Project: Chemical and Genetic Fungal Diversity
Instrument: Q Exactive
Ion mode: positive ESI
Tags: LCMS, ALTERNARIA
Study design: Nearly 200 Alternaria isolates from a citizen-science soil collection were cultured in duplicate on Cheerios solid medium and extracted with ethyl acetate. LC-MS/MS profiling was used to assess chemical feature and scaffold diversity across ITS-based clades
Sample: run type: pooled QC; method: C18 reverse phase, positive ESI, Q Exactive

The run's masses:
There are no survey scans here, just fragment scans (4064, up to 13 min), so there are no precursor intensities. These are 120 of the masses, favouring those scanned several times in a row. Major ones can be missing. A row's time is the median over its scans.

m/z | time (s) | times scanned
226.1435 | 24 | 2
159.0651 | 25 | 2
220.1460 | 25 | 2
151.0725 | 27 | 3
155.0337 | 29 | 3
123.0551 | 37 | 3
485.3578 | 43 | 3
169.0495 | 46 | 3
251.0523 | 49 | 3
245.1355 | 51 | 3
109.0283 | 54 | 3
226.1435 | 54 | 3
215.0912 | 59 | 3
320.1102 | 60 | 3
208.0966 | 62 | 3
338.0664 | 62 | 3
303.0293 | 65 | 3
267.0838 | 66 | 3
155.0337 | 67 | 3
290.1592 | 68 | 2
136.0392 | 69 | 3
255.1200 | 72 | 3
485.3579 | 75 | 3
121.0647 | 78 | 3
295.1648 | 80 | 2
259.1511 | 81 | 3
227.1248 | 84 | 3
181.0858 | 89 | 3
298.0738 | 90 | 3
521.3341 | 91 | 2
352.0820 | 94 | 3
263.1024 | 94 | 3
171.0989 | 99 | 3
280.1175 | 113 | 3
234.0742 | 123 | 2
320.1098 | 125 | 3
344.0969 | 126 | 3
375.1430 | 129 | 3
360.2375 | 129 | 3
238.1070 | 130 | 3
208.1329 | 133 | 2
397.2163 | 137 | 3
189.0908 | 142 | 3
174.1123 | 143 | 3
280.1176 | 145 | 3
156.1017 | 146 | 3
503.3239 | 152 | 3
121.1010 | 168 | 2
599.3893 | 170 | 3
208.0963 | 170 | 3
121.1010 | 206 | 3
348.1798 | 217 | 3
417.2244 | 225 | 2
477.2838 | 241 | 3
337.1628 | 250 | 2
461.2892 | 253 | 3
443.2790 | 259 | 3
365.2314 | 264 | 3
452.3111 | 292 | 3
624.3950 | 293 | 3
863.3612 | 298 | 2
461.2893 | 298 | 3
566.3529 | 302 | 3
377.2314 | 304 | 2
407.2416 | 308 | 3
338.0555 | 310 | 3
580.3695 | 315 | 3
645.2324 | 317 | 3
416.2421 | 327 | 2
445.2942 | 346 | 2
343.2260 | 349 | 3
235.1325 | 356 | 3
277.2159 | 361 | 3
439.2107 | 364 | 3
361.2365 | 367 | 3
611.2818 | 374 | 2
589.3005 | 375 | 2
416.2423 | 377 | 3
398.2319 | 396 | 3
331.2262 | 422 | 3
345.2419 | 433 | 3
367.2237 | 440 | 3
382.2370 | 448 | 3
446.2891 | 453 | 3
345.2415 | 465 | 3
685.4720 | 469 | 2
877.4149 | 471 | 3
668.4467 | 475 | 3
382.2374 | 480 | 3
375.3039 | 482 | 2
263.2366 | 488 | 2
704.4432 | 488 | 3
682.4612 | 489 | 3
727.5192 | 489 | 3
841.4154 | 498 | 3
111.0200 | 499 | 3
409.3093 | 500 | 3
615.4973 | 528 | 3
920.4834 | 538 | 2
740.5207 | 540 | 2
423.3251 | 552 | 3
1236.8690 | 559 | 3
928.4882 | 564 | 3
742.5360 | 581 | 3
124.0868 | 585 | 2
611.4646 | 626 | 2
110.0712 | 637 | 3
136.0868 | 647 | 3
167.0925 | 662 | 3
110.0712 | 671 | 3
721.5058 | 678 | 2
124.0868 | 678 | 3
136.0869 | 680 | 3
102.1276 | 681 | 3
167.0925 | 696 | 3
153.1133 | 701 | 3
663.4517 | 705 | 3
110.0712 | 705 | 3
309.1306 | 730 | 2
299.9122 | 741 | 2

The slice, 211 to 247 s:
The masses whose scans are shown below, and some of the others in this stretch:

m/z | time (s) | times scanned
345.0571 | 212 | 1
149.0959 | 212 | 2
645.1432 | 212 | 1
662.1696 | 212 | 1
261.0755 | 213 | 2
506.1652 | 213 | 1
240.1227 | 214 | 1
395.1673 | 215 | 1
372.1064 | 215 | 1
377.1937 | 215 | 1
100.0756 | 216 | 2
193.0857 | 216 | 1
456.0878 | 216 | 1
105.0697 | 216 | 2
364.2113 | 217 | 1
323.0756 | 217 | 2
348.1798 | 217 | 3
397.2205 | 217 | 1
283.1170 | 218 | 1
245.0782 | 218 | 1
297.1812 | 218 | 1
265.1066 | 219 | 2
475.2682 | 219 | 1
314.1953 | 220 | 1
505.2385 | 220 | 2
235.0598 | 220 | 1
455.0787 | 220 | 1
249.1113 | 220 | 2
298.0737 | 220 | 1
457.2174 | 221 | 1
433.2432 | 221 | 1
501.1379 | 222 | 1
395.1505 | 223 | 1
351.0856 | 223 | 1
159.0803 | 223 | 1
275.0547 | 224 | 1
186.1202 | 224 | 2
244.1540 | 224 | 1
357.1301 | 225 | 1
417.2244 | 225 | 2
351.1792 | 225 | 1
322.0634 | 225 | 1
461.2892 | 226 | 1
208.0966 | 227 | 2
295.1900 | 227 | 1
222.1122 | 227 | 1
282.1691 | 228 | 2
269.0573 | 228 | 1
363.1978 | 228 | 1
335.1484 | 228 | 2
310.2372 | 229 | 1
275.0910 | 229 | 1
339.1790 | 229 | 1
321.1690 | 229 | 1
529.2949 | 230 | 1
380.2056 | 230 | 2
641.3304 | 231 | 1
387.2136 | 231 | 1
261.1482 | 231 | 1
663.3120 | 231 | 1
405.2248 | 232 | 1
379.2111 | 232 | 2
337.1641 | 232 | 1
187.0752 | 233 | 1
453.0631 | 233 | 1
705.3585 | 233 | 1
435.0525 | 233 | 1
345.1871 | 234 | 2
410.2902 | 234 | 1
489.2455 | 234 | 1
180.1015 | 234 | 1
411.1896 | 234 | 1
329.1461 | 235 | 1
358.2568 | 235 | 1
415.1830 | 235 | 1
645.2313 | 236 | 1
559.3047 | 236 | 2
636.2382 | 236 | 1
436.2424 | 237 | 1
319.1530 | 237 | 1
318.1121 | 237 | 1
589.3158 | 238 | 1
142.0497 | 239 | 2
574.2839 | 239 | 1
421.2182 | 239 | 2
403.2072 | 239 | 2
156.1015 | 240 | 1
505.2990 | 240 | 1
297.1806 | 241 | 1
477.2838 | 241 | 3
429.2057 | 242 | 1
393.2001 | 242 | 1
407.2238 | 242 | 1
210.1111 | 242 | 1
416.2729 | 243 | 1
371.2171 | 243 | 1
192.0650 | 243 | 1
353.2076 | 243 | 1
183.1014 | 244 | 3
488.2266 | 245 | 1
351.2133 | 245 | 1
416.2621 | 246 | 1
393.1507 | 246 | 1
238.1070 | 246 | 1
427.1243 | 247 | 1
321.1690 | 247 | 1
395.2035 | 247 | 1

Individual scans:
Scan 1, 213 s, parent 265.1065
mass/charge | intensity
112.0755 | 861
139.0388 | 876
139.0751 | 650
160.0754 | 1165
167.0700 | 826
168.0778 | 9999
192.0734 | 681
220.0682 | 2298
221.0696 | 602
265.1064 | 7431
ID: Ion C14H17O5+, likely [M+H]+ of C14H16O5; structure open.
Chance of each structure for C14H16O5 [M+H]+: 0.49 COc1cc(C(C)C2OC(=O)C=C2C)oc(=O)c1C; 0.51 something else
Assigned peaks: 265.1064: C14H17O5+ precursor; 168.0778: C9H12O3+•; 167.0700: C9H11O3+ loss of C5H6O2; 139.0751: C8H11O2+; 139.0388: C7H7O3+

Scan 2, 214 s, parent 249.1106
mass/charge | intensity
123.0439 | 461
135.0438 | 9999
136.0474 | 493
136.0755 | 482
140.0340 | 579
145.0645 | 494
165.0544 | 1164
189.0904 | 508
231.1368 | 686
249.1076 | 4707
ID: Ion formula probably C14H17O4+. This scan alone may not settle the call.
Assigned peaks: 189.0904: C12H13O2+ loss of C2H4O2; 165.0544: C9H9O3+ loss of C5H8O; 145.0645: C10H9O+; 135.0438: C8H7O2+; 123.0439: C7H7O2+

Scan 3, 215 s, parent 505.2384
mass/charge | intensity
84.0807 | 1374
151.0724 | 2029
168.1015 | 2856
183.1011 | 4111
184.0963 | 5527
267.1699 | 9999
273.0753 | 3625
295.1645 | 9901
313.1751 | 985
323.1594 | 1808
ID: By mass alone: 84.0807 C5H10N+.

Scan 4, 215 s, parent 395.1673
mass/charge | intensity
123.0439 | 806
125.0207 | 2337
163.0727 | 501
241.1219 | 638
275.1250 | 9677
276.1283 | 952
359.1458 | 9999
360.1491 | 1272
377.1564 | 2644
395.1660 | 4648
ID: Ion C18H28NaO8+, likely [M+Na]+ of C18H28O8; structure open.
Assigned peaks: 395.1660: C18H28NaO8+ precursor; 377.1564: C18H26NaO7+ loss of H2O; 275.1250: C14H20NaO4+; 241.1219: C16H17O2+; 163.0727: C8H12NaO2+; 125.0207: C4H6NaO3+; 123.0439: C7H7O2+

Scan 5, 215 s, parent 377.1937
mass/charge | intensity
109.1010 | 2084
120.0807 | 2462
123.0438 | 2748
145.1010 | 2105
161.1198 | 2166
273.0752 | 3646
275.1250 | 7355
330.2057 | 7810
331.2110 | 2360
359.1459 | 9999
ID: By mass alone: 145.1010 C11H13+, 123.0438 C7H7O2+, 120.0807 C8H10N+, 109.1010 C8H13+. Possible markers: 120.0807 (phenylalanine immonium).

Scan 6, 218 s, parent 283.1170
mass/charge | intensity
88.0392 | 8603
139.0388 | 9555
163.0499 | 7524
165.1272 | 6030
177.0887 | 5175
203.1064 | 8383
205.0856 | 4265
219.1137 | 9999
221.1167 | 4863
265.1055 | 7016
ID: Losses from the precursor: H2O to 265.1055. By mass alone: 165.1272 C11H17O+, 139.0388 C7H7O3+, 88.0392 C3H6NO2+.

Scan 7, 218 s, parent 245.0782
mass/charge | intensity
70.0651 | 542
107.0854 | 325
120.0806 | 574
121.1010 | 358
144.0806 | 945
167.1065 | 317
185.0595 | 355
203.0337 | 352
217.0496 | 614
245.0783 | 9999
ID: By mass alone: 121.1010 C9H13+, 107.0854 C8H11+, 70.0651 C4H8N+. Possible markers: 70.0651 (proline immonium).

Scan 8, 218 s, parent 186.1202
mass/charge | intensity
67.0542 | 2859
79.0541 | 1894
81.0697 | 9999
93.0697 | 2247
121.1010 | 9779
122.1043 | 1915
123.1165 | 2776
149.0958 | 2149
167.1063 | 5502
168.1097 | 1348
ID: Ion C10H17O3+, likely [M+H]+ of C10H16O3; structure open. The selected precursor is its M+1 isotope peak.

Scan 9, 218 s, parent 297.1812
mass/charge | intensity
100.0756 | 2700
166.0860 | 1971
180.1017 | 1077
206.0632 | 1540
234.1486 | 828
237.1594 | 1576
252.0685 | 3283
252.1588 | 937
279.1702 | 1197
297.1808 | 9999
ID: Losses from the precursor: H2O to 279.1702, C2H4O2 to 237.1594. By mass alone: 100.0756 C5H10NO+.

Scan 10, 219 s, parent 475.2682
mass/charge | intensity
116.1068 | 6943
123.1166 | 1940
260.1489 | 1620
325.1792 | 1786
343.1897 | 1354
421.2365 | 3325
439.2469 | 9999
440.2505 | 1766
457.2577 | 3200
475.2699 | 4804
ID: Ion formula probably C27H39O7+.
Assigned peaks: 475.2699: C27H39O7+ precursor; 457.2577: C27H37O6+ loss of H2O; 439.2469: C27H35O5+ loss of 2 H2O; 421.2365: C27H33O4+ loss of 3 H2O; 343.1897: C21H27O4+; 325.1792: C21H25O3+; 123.1166: C9H15+

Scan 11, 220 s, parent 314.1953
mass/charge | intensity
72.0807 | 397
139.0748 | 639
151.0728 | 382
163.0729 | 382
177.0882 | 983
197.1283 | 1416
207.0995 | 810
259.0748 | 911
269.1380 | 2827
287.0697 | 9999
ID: Ion formula C16H28NO5+; adduct and structure open. This scan alone may not settle the call. Much of the strong signal is not assigned to this ion.

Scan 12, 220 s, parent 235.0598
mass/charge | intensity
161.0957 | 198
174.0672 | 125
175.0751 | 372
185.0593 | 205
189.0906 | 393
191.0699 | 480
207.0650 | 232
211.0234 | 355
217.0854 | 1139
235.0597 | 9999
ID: Ion formula C12H11O5+; adduct and structure open. Possibly formed in the source.

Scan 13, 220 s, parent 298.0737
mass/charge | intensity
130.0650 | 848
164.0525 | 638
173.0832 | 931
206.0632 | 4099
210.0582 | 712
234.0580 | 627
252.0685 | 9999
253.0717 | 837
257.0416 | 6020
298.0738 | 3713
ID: Ion C13H16NO5S+, likely [M+H]+ of C13H15NO5S; structure open.
Assigned peaks: 298.0738: C13H16NO5S+ precursor; 252.0685: C12H14NO3S+ loss of CH2O2; 234.0580: C12H12NO2S+ loss of CH2O2 + H2O; 210.0582: C10H12NO2S+ loss of C3H4O3; 206.0632: C11H12NOS+ loss of C2H4O4; 164.0525: C9H10NS+; 130.0650: C9H8N+

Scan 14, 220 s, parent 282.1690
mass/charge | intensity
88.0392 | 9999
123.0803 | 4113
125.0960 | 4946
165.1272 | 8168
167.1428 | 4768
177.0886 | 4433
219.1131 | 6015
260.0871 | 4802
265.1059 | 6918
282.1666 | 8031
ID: By mass alone: 167.1428 C11H19O+, 165.1272 C11H17O+, 125.0960 C8H13O+, 123.0803 C8H11O+, 88.0392 C3H6NO2+.

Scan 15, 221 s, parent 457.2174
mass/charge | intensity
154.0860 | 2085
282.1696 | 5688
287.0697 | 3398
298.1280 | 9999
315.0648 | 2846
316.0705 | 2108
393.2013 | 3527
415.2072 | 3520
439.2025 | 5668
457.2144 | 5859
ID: Losses from the precursor: C2H2O to 415.2072, CH2O2 + H2O to 393.2013. By mass alone: 154.0860 C8H12NO2+.

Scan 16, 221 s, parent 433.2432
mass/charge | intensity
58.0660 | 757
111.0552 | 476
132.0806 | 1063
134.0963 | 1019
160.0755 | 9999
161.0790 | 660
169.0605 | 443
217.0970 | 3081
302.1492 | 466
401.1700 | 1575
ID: Ion formula probably C22H33N4O5+.
Chance of each structure for C22H32N4O5 [M+H]+: 0.22 CC(C)CC1NC(=O)C(C)N(C)C(=O)CNC(=O)C(C(O)c2ccccc2)N(C)C1=O; 0.78 something else
Assigned peaks: 302.1492: C16H20N3O3+; 217.0970: C12H13N2O2+; 169.0605: C7H9N2O3+; 160.0755: C10H10NO+; 134.0963: C9H12N+; 132.0806: C9H10N+; 111.0552: C5H7N2O+; 58.0660: C3H8N+

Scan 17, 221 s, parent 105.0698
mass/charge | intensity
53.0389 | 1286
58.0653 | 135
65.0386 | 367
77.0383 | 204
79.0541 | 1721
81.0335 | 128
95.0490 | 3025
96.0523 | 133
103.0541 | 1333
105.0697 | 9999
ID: Ion formula C8H9+; adduct and structure open.

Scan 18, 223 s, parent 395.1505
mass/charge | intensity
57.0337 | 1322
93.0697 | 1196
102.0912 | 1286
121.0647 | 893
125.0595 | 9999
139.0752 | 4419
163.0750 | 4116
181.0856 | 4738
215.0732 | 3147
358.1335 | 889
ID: By mass alone: 125.0595 C7H9O2+, 121.0647 C8H9O+, 102.0912 C5H12NO+, 93.0697 C7H9+, 57.0337 C3H5O+.

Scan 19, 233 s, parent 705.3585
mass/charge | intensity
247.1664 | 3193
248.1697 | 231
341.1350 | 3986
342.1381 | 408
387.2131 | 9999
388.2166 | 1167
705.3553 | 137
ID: Formula candidates: C39H54NaO10+ 0.27.

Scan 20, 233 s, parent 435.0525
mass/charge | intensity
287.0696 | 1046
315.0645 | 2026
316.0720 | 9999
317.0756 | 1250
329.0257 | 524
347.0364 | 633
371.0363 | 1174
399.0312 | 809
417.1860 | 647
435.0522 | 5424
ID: Ion formula probably C23H15O7S+. This ion alone may not settle the call.
Assigned peaks: 435.0522: C23H15O7S+ precursor; 347.0364: C20H11O4S+ loss of C3H4O3; 316.0720: C20H12O4+•; 315.0645: C20H11O4+; 287.0696: C19H11O3+

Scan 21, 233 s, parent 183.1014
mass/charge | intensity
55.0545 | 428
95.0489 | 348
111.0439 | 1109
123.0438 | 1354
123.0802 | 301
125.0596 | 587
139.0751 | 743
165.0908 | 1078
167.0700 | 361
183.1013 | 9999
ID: Ion C10H15O3+, likely [M+H]+ of C10H14O3; structure open.
Assigned peaks: 183.1013: C10H15O3+ precursor; 167.0700: C9H11O3+ loss of CH4; 165.0908: C10H13O2+ loss of H2O; 139.0751: C8H11O2+ loss of C2H4O; 125.0596: C7H9O2+ loss of C3H6O; 123.0802: C8H11O+ loss of C2H4O2; 123.0438: C7H7O2+ loss of C3H8O; 111.0439: C6H7O2+ loss of C4H8O; 95.0489: C6H7O+ loss of C4H8O2; 55.0545: C4H7+

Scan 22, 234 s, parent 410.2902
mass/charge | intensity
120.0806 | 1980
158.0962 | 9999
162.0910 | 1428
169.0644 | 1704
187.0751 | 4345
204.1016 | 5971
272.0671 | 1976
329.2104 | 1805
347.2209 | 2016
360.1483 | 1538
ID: Ion formula probably C23H40NO5+.
Assigned peaks: 347.2209: C21H31O4+; 329.2104: C21H29O3+; 204.1016: C12H14NO2+; 187.0751: C12H11O2+; 169.0644: C12H9O+; 162.0910: C10H12NO+; 158.0962: C11H12N+

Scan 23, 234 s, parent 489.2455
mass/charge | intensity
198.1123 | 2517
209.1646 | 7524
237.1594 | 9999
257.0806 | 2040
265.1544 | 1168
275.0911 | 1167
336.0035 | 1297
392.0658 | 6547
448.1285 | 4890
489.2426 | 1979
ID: Unknown.

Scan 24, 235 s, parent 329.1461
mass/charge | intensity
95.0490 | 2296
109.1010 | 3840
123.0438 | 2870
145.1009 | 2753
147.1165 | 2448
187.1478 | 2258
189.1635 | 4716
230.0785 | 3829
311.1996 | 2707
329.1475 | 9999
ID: Likely acetyl-phenylalanylvaline, CC(=O)NC(Cc1ccccc1)C(=O)NC(C(=O)O)C(C)C or a close isomer (C16H22N2O4, [M+Na]+). Likely class: Carboxylic acids and derivatives. This scan alone may not settle the call.
Chance of each structure for C16H22N2O4 [M+Na]+: 0.25 acetyl-phenylalanylvaline, CC(=O)NC(Cc1ccccc1)C(=O)NC(C(=O)O)C(C)C; 0.75 something else
Assigned peaks: 329.1475: C16H22N2NaO4+ precursor; 230.0785: C11H13NNaO3+ loss of C5H9NO; 189.1635: C14H21+; 187.1478: C14H19+; 147.1165: C11H15+; 145.1009: C11H13+; 123.0438: C7H7O2+; 109.1010: C8H13+; 95.0490: C6H7O+

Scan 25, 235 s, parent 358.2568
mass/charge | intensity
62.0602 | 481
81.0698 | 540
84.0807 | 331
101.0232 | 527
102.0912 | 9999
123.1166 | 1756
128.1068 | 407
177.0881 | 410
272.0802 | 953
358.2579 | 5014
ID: Ion formula probably C19H36NO5+.
Chance of each structure for C19H35NO5 [M+H]+: 0.12 CCCCOC(=O)CCC(=O)OC1CC(C)(C)N(CCO)C(C)(C)C1 (in silico); 0.88 something else
Assigned peaks: 358.2579: C19H36NO5+ precursor; 128.1068: C7H14NO+; 123.1166: C9H15+; 102.0912: C5H12NO+; 101.0232: C4H5O3+; 81.0698: C6H9+; 62.0602: C2H8NO+

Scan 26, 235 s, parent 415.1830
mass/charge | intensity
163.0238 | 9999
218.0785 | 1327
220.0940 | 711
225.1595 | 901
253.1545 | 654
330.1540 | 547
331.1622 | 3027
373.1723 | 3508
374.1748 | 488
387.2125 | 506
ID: Ion formula probably C20H28N2NaO6+. This ion alone may not settle the call.
Assigned peaks: 373.1723: C18H26N2NaO5+ loss of C2H2O; 331.1622: C16H24N2NaO4+ loss of C4H4O2; 253.1545: C13H21N2O3+; 225.1595: C12H21N2O2+; 220.0940: C10H15NNaO3+; 218.0785: C10H13NNaO3+; 163.0238: C5H7O6+

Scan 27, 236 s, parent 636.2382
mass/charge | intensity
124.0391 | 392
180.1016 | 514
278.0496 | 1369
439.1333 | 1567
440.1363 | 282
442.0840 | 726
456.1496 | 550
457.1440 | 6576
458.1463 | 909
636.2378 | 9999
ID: By mass alone: 124.0391 C6H6NO2+. Formula candidates: C29H38N3O13+ 0.21.

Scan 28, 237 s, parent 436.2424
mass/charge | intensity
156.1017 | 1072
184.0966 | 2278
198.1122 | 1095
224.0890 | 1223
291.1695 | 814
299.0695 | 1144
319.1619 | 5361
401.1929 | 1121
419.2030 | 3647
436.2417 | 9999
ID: Ion C20H35N3NaO6+, likely [M+Na]+ of C20H35N3O6; structure open.
Assigned peaks: 436.2417: C20H35N3NaO6+ precursor; 319.1619: C15H24N2NaO4+; 291.1695: C16H23N2O3+; 224.0890: C9H15NNaO4+; 198.1122: C10H16NO3+; 184.0966: C9H14NO3+; 156.1017: C8H14NO2+

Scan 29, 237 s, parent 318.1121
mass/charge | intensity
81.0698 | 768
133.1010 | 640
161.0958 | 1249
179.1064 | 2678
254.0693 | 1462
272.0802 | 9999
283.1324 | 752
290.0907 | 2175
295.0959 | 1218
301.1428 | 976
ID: By mass alone: 133.1010 C10H13+, 81.0698 C6H9+.

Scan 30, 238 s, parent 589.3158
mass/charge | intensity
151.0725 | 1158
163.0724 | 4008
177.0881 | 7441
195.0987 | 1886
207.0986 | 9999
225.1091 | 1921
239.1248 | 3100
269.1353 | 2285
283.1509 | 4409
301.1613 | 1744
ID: Formula candidates: C31H50NaO7S+ 0.13.

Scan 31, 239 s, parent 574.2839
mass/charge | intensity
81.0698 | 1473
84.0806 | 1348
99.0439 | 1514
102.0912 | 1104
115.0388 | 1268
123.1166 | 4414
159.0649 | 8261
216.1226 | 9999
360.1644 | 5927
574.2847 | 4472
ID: Ion formula probably C27H44NO12+.
Assigned peaks: 574.2847: C27H44NO12+ precursor; 360.1644: C16H26NO8+; 216.1226: C10H18NO4+; 159.0649: C7H11O4+; 123.1166: C9H15+; 115.0388: C5H7O3+; 102.0912: C5H12NO+; 99.0439: C5H7O2+; 84.0806: C5H10N+; 81.0698: C6H9+

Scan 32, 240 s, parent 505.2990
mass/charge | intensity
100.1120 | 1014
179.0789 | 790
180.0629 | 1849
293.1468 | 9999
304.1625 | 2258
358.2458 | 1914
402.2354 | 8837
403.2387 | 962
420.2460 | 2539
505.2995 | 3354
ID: Ion C24H42N4NaO6+, likely [M+Na]+ of C24H42N4O6; structure open.
Chance of each structure for C24H42N4O6 [M+Na]+: 0.13 CCC(C)C(NC(=O)C1CCCN1C(C)=O)C(=O)N(C)C(C(=O)N(C)C(C)C(=O)O)C(C)CC (in silico); 0.87 something else
Assigned peaks: 505.2995: C24H42N4NaO6+ precursor; 420.2460: C20H35N3NaO5+ loss of C4H7NO; 402.2354: C20H33N3NaO4+; 358.2458: C19H33N3NaO2+; 304.1625: C14H23N3NaO3+; 293.1468: C13H22N2NaO4+; 180.0629: C7H11NNaO3+; 179.0789: C7H12N2NaO2+; 100.1120: C6H14N+

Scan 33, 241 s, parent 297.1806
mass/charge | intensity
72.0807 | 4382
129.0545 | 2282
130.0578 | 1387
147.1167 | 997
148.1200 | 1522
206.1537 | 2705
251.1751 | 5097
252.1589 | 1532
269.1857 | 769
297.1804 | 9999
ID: Ion formula probably C15H25N2O4+.
Assigned peaks: 297.1804: C15H25N2O4+ precursor; 269.1857: C14H25N2O3+ loss of CO; 252.1589: C14H22NO3+ loss of CH3NO; 251.1751: C14H23N2O2+ loss of CH2O2; 206.1537: C13H20NO+ loss of C2H5NO3; 147.1167: C11H15+; 129.0545: C6H9O3+; 72.0807: C4H10N+

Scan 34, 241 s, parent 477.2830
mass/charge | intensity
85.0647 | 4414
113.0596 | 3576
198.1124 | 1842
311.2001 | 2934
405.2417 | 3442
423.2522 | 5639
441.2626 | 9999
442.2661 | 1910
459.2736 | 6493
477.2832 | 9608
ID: Ion formula C27H41O7+; adduct and structure open.
Assigned peaks: 477.2832: C27H41O7+ precursor; 459.2736: C27H39O6+ loss of H2O; 441.2626: C27H37O5+ loss of 2 H2O; 423.2522: C27H35O4+ loss of 3 H2O; 405.2417: C27H33O3+; 311.2001: C21H27O2+; 113.0596: C6H9O2+; 85.0647: C5H9O+

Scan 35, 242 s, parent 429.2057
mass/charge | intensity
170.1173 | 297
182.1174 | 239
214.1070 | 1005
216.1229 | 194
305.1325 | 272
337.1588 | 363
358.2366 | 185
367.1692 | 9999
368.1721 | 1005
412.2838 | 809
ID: Ion C15H30N6NaO7+, likely [M+Na]+ of C15H30N6O7; structure open. This ion alone may not settle the call.
Assigned peaks: 367.1692: C13H24N6NaO5+ loss of C2H6O2; 214.1070: C10H16NO4+

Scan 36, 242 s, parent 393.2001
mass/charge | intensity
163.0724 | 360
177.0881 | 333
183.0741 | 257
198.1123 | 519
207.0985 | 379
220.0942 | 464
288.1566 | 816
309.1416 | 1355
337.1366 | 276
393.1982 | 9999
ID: Ion formula probably C18H30N2NaO6+. This scan alone may not settle the call.
Chance of each structure for C18H30N2O6 [M+Na]+: 0.05 CC(C)OCCOCc1ccc(OCC(O)CN(N=O)C(C)C)cc1O (in silico); 0.03 CC(C)OCCOCc1ccc(OCC(O)CN(N=O)C(C)C)c(O)c1 (in silico); 0.03 CC(CO)OCCOCc1ccc(OCC(O)CN(N=O)C(C)C)cc1 (in silico); 0.89 something else
Assigned peaks: 393.1982: C18H30N2NaO6+ precursor; 337.1366: C14H22N2NaO6+ loss of C4H8; 309.1416: C13H22N2NaO5+ loss of C5H8O; 288.1566: C15H23NNaO3+; 220.0942: C10H15NNaO3+; 207.0985: C10H16NaO3+; 198.1123: C10H16NO3+; 183.0741: C6H12N2NaO3+; 177.0881: C9H14NaO2+; 163.0724: C8H12NaO2+

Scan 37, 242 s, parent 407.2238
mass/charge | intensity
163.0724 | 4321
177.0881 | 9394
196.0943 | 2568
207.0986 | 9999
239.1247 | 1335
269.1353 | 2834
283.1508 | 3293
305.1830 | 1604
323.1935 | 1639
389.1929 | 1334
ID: Appears at about the same time as scan 35, and the two masses fit one molecule, C15H30N6O7, as [M+Na]+ there and [M+H]+ here. So this ion is probably C15H31N6O7+.
Chance of each structure for C15H30N6O7 [M+H]+: 0.49 COCOCN(COC)c1nc(N(CO)COC)nc(N(COC)COC)n1; 0.51 something else
Assigned peaks: 207.0986: C8H11N6O+; 177.0881: C7H9N6+; 163.0724: C6H7N6+

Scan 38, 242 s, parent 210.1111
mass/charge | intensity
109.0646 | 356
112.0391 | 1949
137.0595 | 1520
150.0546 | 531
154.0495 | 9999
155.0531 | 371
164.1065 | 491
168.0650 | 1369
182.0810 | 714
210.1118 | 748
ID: Ion C11H16NO3+, likely [M+H]+ of C11H15NO3; structure open.
Assigned peaks: 210.1118: C11H16NO3+ precursor; 182.0810: C9H12NO3+ loss of C2H4; 168.0650: C8H10NO3+ loss of C3H6; 164.1065: C10H14NO+ loss of CH2O2; 154.0495: C7H8NO3+ loss of C4H8; 150.0546: C8H8NO2+ loss of C3H8O; 137.0595: C8H9O2+ loss of C3H7NO; 112.0391: C5H6NO2+ loss of C6H10O

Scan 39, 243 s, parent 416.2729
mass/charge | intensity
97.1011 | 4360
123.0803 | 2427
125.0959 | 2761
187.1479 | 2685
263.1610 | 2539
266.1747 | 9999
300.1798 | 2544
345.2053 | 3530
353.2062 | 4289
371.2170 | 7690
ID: By mass alone: 125.0959 C8H13O+, 123.0803 C8H11O+, 97.1011 C7H13+.

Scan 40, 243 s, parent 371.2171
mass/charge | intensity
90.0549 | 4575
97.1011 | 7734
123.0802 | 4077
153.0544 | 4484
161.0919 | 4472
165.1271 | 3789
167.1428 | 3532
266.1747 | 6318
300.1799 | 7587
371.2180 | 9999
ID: Ion formula probably C18H31N2O6+. This ion alone may not settle the call.
Assigned peaks: 371.2180: C18H31N2O6+ precursor; 300.1799: C15H26NO5+ loss of C3H5NO; 266.1747: C15H24NO3+; 167.1428: C11H19O+; 165.1271: C11H17O+; 161.0919: C6H13N2O3+; 153.0544: C8H9O3+; 123.0802: C8H11O+; 97.1011: C7H13+; 90.0549: C3H8NO2+

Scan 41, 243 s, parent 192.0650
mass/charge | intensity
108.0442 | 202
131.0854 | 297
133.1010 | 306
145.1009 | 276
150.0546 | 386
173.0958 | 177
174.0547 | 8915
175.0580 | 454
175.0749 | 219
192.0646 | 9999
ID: Ion formula C10H10NO3+; adduct and structure open.
Assigned peaks: 192.0646: C10H10NO3+ precursor; 174.0547: C10H8NO2+ loss of H2O; 150.0546: C8H8NO2+ loss of C2H2O

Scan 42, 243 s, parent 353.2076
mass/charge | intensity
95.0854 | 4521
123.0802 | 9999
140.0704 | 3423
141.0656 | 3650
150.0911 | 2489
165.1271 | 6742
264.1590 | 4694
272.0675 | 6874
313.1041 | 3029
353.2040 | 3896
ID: Ion formula C18H29N2O5+; adduct and structure open.
Assigned peaks: 353.2040: C18H29N2O5+ precursor; 264.1590: C15H22NO3+ loss of C3H7NO2; 165.1271: C11H17O+; 150.0911: C9H12NO+; 141.0656: C6H9N2O2+; 140.0704: C7H10NO2+; 123.0802: C8H11O+; 95.0854: C7H11+

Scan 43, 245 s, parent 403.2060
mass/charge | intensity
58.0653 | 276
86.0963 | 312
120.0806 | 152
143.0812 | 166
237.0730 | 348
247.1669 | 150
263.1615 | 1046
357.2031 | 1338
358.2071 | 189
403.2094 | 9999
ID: By mass alone: 143.0812 C6H11N2O2+, 120.0806 C8H10N+, 86.0963 C5H12N+, 58.0653 C3H8N+. Possible markers: 86.0963 (leucine or isoleucine immonium).

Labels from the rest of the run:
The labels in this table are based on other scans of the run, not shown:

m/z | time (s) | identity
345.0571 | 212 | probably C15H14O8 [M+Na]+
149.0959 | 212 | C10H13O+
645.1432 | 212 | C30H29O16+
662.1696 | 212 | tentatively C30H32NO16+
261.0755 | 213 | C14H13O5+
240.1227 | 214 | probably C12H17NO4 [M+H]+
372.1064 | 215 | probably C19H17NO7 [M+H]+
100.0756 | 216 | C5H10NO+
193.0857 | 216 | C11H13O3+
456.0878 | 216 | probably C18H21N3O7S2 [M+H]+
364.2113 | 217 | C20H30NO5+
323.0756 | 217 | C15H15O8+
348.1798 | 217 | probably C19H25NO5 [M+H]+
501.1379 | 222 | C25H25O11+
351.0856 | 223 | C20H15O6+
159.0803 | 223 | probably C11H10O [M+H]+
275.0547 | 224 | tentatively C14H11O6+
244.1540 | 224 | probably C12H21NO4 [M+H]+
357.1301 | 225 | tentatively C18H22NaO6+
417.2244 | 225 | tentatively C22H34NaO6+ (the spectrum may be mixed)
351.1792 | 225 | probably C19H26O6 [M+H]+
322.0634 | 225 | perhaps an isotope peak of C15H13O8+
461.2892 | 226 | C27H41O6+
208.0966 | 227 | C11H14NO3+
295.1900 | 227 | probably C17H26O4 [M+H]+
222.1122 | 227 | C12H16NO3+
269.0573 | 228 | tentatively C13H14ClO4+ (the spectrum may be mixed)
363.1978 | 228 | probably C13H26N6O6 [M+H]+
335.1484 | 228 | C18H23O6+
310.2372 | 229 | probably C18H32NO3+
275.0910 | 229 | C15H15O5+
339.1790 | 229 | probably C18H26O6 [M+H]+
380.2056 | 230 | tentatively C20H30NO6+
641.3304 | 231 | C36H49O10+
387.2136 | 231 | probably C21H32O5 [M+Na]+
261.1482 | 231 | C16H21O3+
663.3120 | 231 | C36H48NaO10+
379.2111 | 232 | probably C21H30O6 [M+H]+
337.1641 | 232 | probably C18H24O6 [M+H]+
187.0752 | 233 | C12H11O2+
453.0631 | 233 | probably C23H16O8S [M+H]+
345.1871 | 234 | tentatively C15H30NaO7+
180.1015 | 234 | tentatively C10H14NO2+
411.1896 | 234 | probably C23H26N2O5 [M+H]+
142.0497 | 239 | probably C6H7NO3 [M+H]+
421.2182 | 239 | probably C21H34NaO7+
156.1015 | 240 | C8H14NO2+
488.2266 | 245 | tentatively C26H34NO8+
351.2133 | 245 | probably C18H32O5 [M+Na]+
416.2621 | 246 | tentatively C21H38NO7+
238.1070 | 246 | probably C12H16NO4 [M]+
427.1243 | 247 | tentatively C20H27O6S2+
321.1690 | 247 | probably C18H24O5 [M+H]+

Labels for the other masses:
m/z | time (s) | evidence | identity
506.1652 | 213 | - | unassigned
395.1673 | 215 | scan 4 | probably C18H28O8 [M+Na]+
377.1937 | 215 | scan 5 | unassigned
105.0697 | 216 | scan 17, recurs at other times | probably C8H9+ (perhaps background, or a peak's tail)
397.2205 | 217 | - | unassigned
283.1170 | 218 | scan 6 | unassigned
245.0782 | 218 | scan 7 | unassigned
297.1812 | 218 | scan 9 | unassigned
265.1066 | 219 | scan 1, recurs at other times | probably C14H16O5 [M+H]+ (perhaps background, or a peak's tail)
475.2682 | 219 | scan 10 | tentatively C27H39O7+
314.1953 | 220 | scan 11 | probably C16H28NO5+ (the spectrum may be mixed)
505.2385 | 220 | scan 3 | unassigned
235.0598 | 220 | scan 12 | probably C12H11O5+
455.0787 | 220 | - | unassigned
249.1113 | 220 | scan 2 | tentatively C14H17O4+
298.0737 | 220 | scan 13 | probably C13H15NO5S [M+H]+
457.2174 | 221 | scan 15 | unassigned
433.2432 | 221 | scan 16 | tentatively C22H33N4O5+
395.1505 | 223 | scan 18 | unassigned
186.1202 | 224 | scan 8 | perhaps an isotope peak of C10H17O3+
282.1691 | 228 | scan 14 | unassigned
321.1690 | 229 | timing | probably [M+H-H2O]+ of the molecule that gives 339.1790 (C18H26O6)
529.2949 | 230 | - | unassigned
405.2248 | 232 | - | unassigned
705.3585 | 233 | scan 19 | unassigned
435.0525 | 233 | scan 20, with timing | probably [M+H-H2O]+ of the molecule that gives 453.0631 (C23H16O8S)
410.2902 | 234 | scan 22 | tentatively C23H40NO5+
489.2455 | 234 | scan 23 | unassigned
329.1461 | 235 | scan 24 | likely acetyl-phenylalanylvaline or an isomer, C16H22N2O4 [M+Na]+
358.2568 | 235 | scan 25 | tentatively C19H36NO5+
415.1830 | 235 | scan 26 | tentatively C20H28N2NaO6+
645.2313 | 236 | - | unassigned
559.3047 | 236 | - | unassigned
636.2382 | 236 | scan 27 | unassigned
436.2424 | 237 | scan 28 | probably C20H35N3O6 [M+Na]+
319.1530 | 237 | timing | probably [M+H-H2O]+ of the molecule that gives 337.1641 (C18H24O6)
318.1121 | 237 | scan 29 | unassigned
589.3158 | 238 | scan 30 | unassigned
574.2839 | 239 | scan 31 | tentatively C27H44NO12+
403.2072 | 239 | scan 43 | unassigned
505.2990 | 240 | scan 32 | probably C24H42N4O6 [M+Na]+
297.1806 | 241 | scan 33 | tentatively C15H25N2O4+
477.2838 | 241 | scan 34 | C27H41O7+
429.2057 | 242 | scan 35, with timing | probably [M+Na]+ of the molecule that gives 407.2238 (C15H30N6O7)
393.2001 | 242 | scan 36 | tentatively C18H30N2NaO6+
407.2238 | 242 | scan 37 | probably C15H30N6O7 [M+H]+
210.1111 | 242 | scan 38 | probably C11H15NO3 [M+H]+
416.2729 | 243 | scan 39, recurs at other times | unassigned (perhaps background, or a peak's tail)
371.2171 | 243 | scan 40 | tentatively C18H31N2O6+
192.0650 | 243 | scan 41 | C10H10NO3+
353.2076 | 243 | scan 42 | C18H29N2O5+
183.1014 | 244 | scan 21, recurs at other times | probably C10H14O3 [M+H]+ (perhaps background, or a peak's tail)
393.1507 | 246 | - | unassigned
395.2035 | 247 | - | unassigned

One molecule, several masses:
- At 229 s, 2 masses probably come from one molecule, C18H26O6: 339.1790 [M+H]+ and 321.1690 [M+H-H2O]+.
- At 232 s, 2 masses probably come from one molecule, C18H24O6: 337.1641 [M+H]+ and 319.1530 [M+H-H2O]+.
- At 233 s, 2 masses probably come from one molecule, C23H16O8S: 453.0631 [M+H]+ and 435.0525 [M+H-H2O]+.
- At 242 s, 2 masses probably come from one molecule, C15H30N6O7: 407.2238 [M+H]+ and 429.2057 [M+Na]+.